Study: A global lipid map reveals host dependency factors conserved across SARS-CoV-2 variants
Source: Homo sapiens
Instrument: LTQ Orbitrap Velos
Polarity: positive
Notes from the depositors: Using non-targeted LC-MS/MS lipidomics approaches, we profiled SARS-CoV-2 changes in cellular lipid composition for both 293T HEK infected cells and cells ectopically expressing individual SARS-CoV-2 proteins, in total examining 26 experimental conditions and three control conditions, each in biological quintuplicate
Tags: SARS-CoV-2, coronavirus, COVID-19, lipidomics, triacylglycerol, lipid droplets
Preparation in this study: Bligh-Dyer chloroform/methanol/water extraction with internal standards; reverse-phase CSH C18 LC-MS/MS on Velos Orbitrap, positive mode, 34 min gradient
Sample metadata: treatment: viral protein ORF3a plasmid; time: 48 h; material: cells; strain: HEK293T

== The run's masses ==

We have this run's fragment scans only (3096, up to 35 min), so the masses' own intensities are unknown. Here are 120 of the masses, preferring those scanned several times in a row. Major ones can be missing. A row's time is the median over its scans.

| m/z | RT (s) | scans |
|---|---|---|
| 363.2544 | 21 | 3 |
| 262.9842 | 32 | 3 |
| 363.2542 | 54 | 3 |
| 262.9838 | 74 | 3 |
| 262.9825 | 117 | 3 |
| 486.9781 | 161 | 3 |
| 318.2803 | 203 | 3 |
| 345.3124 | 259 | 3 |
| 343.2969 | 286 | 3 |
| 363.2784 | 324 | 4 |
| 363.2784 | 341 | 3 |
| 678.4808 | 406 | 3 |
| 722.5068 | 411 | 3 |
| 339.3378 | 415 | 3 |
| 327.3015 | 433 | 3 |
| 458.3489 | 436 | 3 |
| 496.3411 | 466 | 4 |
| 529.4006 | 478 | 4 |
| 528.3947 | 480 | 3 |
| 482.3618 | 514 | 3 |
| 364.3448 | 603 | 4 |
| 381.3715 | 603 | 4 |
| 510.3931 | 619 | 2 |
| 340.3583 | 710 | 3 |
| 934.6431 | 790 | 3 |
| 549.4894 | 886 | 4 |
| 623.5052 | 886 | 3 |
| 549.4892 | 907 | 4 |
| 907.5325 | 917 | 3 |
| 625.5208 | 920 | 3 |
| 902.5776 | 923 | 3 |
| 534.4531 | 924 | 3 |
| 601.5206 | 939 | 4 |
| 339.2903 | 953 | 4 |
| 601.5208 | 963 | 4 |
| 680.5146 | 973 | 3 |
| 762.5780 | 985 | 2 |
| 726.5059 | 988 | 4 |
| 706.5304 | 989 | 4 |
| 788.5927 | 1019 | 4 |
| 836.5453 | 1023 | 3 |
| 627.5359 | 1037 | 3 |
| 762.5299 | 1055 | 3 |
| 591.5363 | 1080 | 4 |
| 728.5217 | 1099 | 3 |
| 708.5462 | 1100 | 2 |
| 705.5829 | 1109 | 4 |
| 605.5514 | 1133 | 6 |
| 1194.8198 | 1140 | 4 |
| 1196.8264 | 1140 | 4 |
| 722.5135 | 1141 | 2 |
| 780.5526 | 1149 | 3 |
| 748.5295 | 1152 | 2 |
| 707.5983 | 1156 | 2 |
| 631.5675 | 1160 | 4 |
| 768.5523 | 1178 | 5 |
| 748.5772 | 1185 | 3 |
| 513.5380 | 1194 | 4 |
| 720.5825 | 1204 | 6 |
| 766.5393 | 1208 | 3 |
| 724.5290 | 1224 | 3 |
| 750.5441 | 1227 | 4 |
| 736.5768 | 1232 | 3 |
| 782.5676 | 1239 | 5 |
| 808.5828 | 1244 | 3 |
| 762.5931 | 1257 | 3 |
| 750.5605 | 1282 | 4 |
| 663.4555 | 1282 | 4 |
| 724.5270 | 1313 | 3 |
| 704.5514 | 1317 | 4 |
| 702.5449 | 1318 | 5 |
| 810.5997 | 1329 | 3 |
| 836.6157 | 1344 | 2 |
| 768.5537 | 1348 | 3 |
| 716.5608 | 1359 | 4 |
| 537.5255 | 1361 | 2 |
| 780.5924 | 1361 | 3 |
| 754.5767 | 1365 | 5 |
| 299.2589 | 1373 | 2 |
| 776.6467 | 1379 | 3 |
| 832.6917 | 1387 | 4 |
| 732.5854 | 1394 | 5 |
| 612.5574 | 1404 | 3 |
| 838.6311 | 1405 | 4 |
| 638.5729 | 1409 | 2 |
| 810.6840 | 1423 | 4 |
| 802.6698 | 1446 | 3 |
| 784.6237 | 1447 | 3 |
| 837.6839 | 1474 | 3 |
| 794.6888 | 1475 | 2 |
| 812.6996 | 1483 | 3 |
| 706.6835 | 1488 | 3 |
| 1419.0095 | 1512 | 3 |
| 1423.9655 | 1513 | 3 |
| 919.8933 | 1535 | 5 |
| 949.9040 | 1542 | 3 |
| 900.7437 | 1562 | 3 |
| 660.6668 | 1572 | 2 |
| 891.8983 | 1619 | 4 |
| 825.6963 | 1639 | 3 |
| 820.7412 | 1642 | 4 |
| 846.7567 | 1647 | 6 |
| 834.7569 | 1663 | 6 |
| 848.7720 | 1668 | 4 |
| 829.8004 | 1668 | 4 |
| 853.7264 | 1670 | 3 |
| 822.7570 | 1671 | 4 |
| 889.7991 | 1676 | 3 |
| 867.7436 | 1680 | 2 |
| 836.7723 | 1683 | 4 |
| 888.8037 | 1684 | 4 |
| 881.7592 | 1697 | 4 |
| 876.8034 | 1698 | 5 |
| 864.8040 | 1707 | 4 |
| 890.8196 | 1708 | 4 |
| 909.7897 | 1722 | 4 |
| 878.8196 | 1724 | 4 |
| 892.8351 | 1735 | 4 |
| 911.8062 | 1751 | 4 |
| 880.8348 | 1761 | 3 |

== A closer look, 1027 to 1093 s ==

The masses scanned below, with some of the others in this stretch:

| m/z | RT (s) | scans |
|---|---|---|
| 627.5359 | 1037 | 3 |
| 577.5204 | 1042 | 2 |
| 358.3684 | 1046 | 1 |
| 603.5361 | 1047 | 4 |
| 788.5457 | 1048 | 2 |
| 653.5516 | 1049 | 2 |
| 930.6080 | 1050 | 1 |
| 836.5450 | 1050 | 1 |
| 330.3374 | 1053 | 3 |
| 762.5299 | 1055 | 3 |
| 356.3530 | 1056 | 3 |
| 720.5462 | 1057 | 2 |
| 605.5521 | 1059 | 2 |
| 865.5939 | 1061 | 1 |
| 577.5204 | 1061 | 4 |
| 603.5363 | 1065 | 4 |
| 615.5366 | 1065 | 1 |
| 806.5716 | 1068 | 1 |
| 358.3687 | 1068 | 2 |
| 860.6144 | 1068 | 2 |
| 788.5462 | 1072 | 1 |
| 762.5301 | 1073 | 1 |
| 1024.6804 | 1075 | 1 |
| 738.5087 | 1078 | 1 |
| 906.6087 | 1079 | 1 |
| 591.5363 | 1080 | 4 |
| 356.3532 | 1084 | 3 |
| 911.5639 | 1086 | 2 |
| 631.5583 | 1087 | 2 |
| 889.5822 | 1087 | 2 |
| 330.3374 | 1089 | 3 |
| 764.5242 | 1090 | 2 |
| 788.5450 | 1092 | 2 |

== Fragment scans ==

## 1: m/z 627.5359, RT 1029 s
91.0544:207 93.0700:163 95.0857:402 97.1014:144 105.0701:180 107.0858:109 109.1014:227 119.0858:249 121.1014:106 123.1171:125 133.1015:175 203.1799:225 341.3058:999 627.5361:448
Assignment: Ion formula probably C41H71O4+.
Assigned peaks: 91.0544: C7H7+; 93.0700: C7H9+; 95.0857: C7H11+; 97.1014: C7H13+; 105.0701: C8H9+; 107.0858: C8H11+; 109.1014: C8H13+; 119.0858: C9H11+; 121.1014: C9H13+; 123.1171: C9H15+; 133.1015: C10H13+; 203.1799: C15H23+; 341.3058: C21H41O3+; 627.5361: precursor

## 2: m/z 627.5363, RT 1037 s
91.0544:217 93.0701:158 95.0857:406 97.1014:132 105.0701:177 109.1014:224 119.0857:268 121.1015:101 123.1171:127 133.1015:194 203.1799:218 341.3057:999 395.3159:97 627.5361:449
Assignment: Ion formula probably C41H71O4+.
Assigned peaks: 91.0544: C7H7+; 93.0701: C7H9+; 95.0857: C7H11+; 97.1014: C7H13+; 105.0701: C8H9+; 109.1014: C8H13+; 119.0857: C9H11+; 121.1015: C9H13+; 123.1171: C9H15+; 133.1015: C10H13+; 203.1799: C15H23+; 341.3057: C21H41O3+; 395.3159: C24H43O4+; 627.5361: precursor

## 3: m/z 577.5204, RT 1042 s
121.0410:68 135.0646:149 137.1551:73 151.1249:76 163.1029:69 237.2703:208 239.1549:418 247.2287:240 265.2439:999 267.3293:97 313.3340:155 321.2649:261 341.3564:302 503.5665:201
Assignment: The ion is C37H69O4+. A better scan would help confirm this. Much of the strong signal is not assigned to this ion.

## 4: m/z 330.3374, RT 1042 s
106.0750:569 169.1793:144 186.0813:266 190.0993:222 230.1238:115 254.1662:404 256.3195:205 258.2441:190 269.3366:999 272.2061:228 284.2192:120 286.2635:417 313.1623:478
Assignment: Ion formula probably C20H44NO2+. Much of the strong signal is not assigned to this ion.

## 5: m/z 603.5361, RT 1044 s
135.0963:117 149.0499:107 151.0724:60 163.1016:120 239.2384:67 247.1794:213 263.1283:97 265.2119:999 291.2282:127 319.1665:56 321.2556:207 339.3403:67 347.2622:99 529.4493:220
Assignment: Ion formula probably C39H71O4+. A better scan would help confirm this. Much of the strong signal is not assigned to this ion.

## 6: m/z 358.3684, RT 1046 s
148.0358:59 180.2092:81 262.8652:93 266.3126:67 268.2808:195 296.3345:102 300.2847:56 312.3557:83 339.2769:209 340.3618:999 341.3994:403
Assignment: The ion is C22H48NO2+. A better scan would help confirm this.

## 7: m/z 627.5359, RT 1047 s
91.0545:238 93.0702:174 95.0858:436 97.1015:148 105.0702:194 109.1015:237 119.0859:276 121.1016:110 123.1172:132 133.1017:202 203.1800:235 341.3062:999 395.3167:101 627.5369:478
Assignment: Ion formula probably C41H71O4+.
Assigned peaks: 91.0545: C7H7+; 93.0702: C7H9+; 95.0858: C7H11+; 97.1015: C7H13+; 105.0702: C8H9+; 109.1015: C8H13+; 119.0859: C9H11+; 121.1016: C9H13+; 123.1172: C9H15+; 133.1017: C10H13+; 203.1800: C15H23+; 341.3062: C21H41O3+; 395.3167: C24H43O4+; 627.5369: precursor

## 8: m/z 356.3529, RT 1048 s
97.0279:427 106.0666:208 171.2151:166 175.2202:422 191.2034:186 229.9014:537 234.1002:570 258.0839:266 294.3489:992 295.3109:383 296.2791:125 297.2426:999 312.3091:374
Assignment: Ion formula probably C22H46NO2+. Much of the strong signal is not assigned to this ion.

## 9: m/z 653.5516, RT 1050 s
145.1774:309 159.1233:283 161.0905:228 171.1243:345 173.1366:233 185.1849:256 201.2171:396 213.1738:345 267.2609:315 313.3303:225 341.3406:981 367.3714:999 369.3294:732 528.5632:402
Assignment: The ion is C43H73O4+. A better scan would help confirm this. Much of the strong signal is not assigned to this ion.

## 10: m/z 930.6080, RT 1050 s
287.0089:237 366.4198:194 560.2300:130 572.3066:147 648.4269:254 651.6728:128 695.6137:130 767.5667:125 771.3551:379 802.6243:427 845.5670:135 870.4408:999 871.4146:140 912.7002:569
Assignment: Ion formula probably C49H89NO13P+. A better scan would help confirm this.

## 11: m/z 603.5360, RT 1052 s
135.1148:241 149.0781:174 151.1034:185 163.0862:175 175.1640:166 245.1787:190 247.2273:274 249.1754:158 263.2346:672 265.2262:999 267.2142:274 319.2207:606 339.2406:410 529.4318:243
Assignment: Ion formula probably C39H71O4+. Much of the strong signal is not assigned to this ion.

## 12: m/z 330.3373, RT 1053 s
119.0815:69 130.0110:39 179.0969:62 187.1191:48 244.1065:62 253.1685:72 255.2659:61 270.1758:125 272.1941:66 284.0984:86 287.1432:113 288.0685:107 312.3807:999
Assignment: Ion formula probably C20H44NO2+. Much of the strong signal is not assigned to this ion.

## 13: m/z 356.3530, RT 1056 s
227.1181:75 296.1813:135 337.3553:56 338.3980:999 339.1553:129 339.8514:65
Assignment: The ion is C22H46NO2+. Much of the strong signal is not assigned to this ion.

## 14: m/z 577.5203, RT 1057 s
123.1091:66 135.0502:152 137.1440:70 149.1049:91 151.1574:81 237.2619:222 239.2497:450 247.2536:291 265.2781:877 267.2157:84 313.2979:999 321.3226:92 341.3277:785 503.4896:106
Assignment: The ion is C37H69O4+. A better scan would help confirm this. Much of the strong signal is not assigned to this ion.

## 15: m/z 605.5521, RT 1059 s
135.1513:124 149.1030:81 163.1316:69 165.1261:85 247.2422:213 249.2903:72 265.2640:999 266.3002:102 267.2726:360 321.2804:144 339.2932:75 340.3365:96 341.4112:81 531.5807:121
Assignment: Ion formula probably C39H73O4+. Much of the strong signal is not assigned to this ion.

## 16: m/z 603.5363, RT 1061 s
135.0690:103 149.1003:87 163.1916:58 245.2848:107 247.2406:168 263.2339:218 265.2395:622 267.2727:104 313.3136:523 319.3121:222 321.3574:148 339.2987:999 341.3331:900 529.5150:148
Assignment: Ion formula probably C39H71O4+. A better scan would help confirm this. Much of the strong signal is not assigned to this ion.

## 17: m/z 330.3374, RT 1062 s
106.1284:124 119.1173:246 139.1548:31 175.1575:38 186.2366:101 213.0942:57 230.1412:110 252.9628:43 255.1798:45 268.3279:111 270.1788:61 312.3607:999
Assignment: The ion is C20H44NO2+. Much of the strong signal is not assigned to this ion.

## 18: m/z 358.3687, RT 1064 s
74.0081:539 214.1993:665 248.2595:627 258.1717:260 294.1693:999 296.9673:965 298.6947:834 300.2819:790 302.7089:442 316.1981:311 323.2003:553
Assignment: Ion formula probably C22H48NO2+. Much of the strong signal is not assigned to this ion.

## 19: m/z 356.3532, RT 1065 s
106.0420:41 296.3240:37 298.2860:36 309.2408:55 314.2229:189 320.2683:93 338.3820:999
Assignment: The ion is C22H46NO2+. Much of the strong signal is not assigned to this ion.

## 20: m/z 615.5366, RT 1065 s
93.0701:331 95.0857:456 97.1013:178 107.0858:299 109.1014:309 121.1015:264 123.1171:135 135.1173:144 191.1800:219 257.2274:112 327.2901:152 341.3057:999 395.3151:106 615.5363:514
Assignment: Ion formula probably C40H71O4+. Estimated probability 0.87. Class: Glycerolipids.
Assigned peaks: 93.0701: C7H9+; 95.0857: C7H11+; 97.1013: C7H13+; 107.0858: C8H11+; 109.1014: C8H13+; 121.1015: C9H13+; 123.1171: C9H15+; 135.1173: C10H15+; 191.1800: C14H23+; 257.2274: C19H29+; 327.2901: C20H39O3+; 341.3057: C21H41O3+; 615.5363: precursor

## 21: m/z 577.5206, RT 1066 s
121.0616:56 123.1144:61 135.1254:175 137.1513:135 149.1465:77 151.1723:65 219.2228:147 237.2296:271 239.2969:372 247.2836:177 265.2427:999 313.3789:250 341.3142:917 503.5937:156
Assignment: The ion is C37H69O4+. A better scan would help confirm this. Much of the strong signal is not assigned to this ion.

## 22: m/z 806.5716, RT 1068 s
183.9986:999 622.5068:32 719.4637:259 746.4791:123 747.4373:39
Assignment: Ion formula probably C46H81NO8P+. A better scan would help confirm this.

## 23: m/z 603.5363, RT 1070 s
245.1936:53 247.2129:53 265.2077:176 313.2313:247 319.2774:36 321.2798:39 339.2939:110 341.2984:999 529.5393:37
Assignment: Ion formula probably C39H71O4+. Much of the strong signal is not assigned to this ion.

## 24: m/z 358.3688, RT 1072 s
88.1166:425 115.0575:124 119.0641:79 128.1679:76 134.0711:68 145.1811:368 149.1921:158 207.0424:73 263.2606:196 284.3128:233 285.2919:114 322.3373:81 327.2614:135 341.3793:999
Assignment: Ion formula probably C22H48NO2+.

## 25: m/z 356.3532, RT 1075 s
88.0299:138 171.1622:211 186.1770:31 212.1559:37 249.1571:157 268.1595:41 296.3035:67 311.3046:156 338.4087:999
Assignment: The ion is C22H46NO2+. Much of the strong signal is not assigned to this ion.

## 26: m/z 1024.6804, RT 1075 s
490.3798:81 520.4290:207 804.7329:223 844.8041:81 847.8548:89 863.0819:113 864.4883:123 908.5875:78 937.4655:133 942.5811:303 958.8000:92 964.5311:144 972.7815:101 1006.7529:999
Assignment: Ion formula probably C52H98NO18+. A better scan would help confirm this. Much of the strong signal is not assigned to this ion.

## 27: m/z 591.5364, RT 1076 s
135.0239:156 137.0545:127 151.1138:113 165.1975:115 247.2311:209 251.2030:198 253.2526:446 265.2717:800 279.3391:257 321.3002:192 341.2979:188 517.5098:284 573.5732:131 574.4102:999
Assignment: Ion formula probably C38H71O4+. Much of the strong signal is not assigned to this ion.

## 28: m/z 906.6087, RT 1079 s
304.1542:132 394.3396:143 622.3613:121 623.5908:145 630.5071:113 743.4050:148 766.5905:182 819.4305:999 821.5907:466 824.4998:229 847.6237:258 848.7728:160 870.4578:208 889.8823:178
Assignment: Ion formula probably C47H89NO13P+. Much of the strong signal is not assigned to this ion.

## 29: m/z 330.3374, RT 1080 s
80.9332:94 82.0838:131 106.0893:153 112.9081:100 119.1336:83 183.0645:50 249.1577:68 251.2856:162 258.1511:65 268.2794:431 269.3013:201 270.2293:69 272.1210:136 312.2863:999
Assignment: Ion formula probably C20H44NO2+. Much of the strong signal is not assigned to this ion.

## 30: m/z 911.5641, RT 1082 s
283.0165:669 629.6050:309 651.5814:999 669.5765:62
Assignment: C47H85NaO13P+; most likely C47H85O13P as [M+Na]+. No structure assigned. A better scan would help confirm this. Estimated probability 0.75.
Assigned peaks: 629.6050: C46H77+; 651.5814: C39H81NaO3P+

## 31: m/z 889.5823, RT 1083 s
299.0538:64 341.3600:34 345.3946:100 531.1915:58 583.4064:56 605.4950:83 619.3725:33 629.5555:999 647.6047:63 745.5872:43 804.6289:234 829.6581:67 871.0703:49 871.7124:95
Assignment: Appears at about the same time as scan 30, and the two masses fit one molecule, C47H85O13P, as [M+Na]+ there and [M+H]+ here. The ion is then C47H86O13P+.

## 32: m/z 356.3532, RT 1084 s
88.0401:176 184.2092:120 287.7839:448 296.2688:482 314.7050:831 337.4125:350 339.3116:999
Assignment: C22H46NO2+; most likely C22H45NO2 as [M+H]+. No structure assigned.

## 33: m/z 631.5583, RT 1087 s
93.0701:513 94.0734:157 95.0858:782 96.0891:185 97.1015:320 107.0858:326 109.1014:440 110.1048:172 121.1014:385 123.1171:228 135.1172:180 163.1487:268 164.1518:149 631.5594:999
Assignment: By mass alone: 163.1487 C12H19+, 135.1172 C10H15+, 123.1171 C9H15+, 121.1014 C9H13+, 109.1014 C8H13+, 107.0858 C8H11+, 97.1015 C7H13+, 95.0858 C7H11+, 93.0701 C7H9+.

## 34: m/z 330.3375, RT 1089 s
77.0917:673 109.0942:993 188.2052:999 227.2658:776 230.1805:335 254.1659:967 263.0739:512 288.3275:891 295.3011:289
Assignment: The ion is C20H44NO2+. Much of the strong signal is not assigned to this ion.

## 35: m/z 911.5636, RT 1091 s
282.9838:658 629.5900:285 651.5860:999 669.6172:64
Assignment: A weak lead: PI 38:3, C47H85O13P, [M+Na]+. A better scan would help confirm this. Estimated probability 0.69.
Assigned peaks: 282.9838: C5H9NaO10P+; 629.5900: C42H77O3+; 669.6172: C43H82NaO3+

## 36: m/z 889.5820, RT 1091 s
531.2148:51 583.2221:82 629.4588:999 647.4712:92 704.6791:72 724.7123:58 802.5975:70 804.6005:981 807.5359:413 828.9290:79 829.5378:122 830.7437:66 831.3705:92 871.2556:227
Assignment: Appears at about the same time as scan 35, and the two masses fit one molecule, C47H85O13P, as [M+Na]+ there and [M+H]+ here. The ion is then C47H86O13P+.

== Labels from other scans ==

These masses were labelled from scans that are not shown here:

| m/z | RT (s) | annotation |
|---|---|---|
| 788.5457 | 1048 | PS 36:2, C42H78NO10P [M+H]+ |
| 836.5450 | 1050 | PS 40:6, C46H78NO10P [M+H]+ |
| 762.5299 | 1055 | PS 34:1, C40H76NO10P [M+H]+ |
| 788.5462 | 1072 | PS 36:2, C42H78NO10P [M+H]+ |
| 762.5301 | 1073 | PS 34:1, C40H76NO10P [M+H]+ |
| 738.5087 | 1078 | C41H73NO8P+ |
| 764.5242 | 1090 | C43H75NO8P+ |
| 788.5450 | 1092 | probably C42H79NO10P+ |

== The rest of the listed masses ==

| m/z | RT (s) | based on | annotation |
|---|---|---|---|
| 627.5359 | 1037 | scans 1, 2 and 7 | tentatively C41H71O4+ |
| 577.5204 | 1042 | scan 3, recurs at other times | probably C37H69O4+ (the spectrum may be mixed) (perhaps background, or a peak's tail) |
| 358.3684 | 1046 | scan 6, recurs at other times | probably C22H48NO2+ (perhaps background, or a peak's tail) |
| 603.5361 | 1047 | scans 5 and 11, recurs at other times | tentatively C39H71O4+ (the spectrum may be mixed) (perhaps background, or a peak's tail) |
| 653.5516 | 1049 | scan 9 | probably C43H73O4+ (the spectrum may be mixed) |
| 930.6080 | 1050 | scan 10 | tentatively C49H89NO13P+ |
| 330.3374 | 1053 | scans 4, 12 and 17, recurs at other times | tentatively C20H44NO2+ (the spectrum may be mixed) (perhaps background, or a peak's tail) |
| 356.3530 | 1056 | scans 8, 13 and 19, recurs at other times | tentatively C22H46NO2+ (the spectrum may be mixed) (perhaps background, or a peak's tail) |
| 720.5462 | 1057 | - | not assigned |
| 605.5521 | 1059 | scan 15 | tentatively C39H73O4+ (the spectrum may be mixed) |
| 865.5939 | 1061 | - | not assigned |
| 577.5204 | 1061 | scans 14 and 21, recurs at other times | probably C37H69O4+ (the spectrum may be mixed) (perhaps background, or a peak's tail) |
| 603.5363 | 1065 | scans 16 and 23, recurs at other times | tentatively C39H71O4+ (the spectrum may be mixed) (perhaps background, or a peak's tail) |
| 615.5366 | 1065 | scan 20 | tentatively C40H71O4+ |
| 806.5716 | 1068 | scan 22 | tentatively C46H81NO8P+ |
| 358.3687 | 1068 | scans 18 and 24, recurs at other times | tentatively C22H48NO2+ (the spectrum may be mixed) (perhaps background, or a peak's tail) |
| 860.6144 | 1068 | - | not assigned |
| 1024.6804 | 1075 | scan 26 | tentatively C52H98NO18+ (the spectrum may be mixed) |
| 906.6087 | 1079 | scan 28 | tentatively C47H89NO13P+ (the spectrum may be mixed) |
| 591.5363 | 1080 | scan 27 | tentatively C38H71O4+ (the spectrum may be mixed) |
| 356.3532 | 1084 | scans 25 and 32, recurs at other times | probably C22H45NO2 [M+H]+ (perhaps background, or a peak's tail) |
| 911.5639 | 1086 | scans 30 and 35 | tentatively PI 38:3, C47H85O13P [M+Na]+ |
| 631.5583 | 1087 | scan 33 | not assigned |
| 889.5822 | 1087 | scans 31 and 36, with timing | probably [M+H]+ of the molecule that gives 911.5639 (tentatively PI 38:3) |
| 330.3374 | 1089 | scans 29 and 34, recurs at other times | tentatively C20H44NO2+ (the spectrum may be mixed) (perhaps background, or a peak's tail) |

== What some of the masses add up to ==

- At 1086 s, 2 masses probably come from one molecule, tentatively PI 38:3 (C47H85O13P): 911.5639 [M+Na]+ and 889.5822 [M+H]+.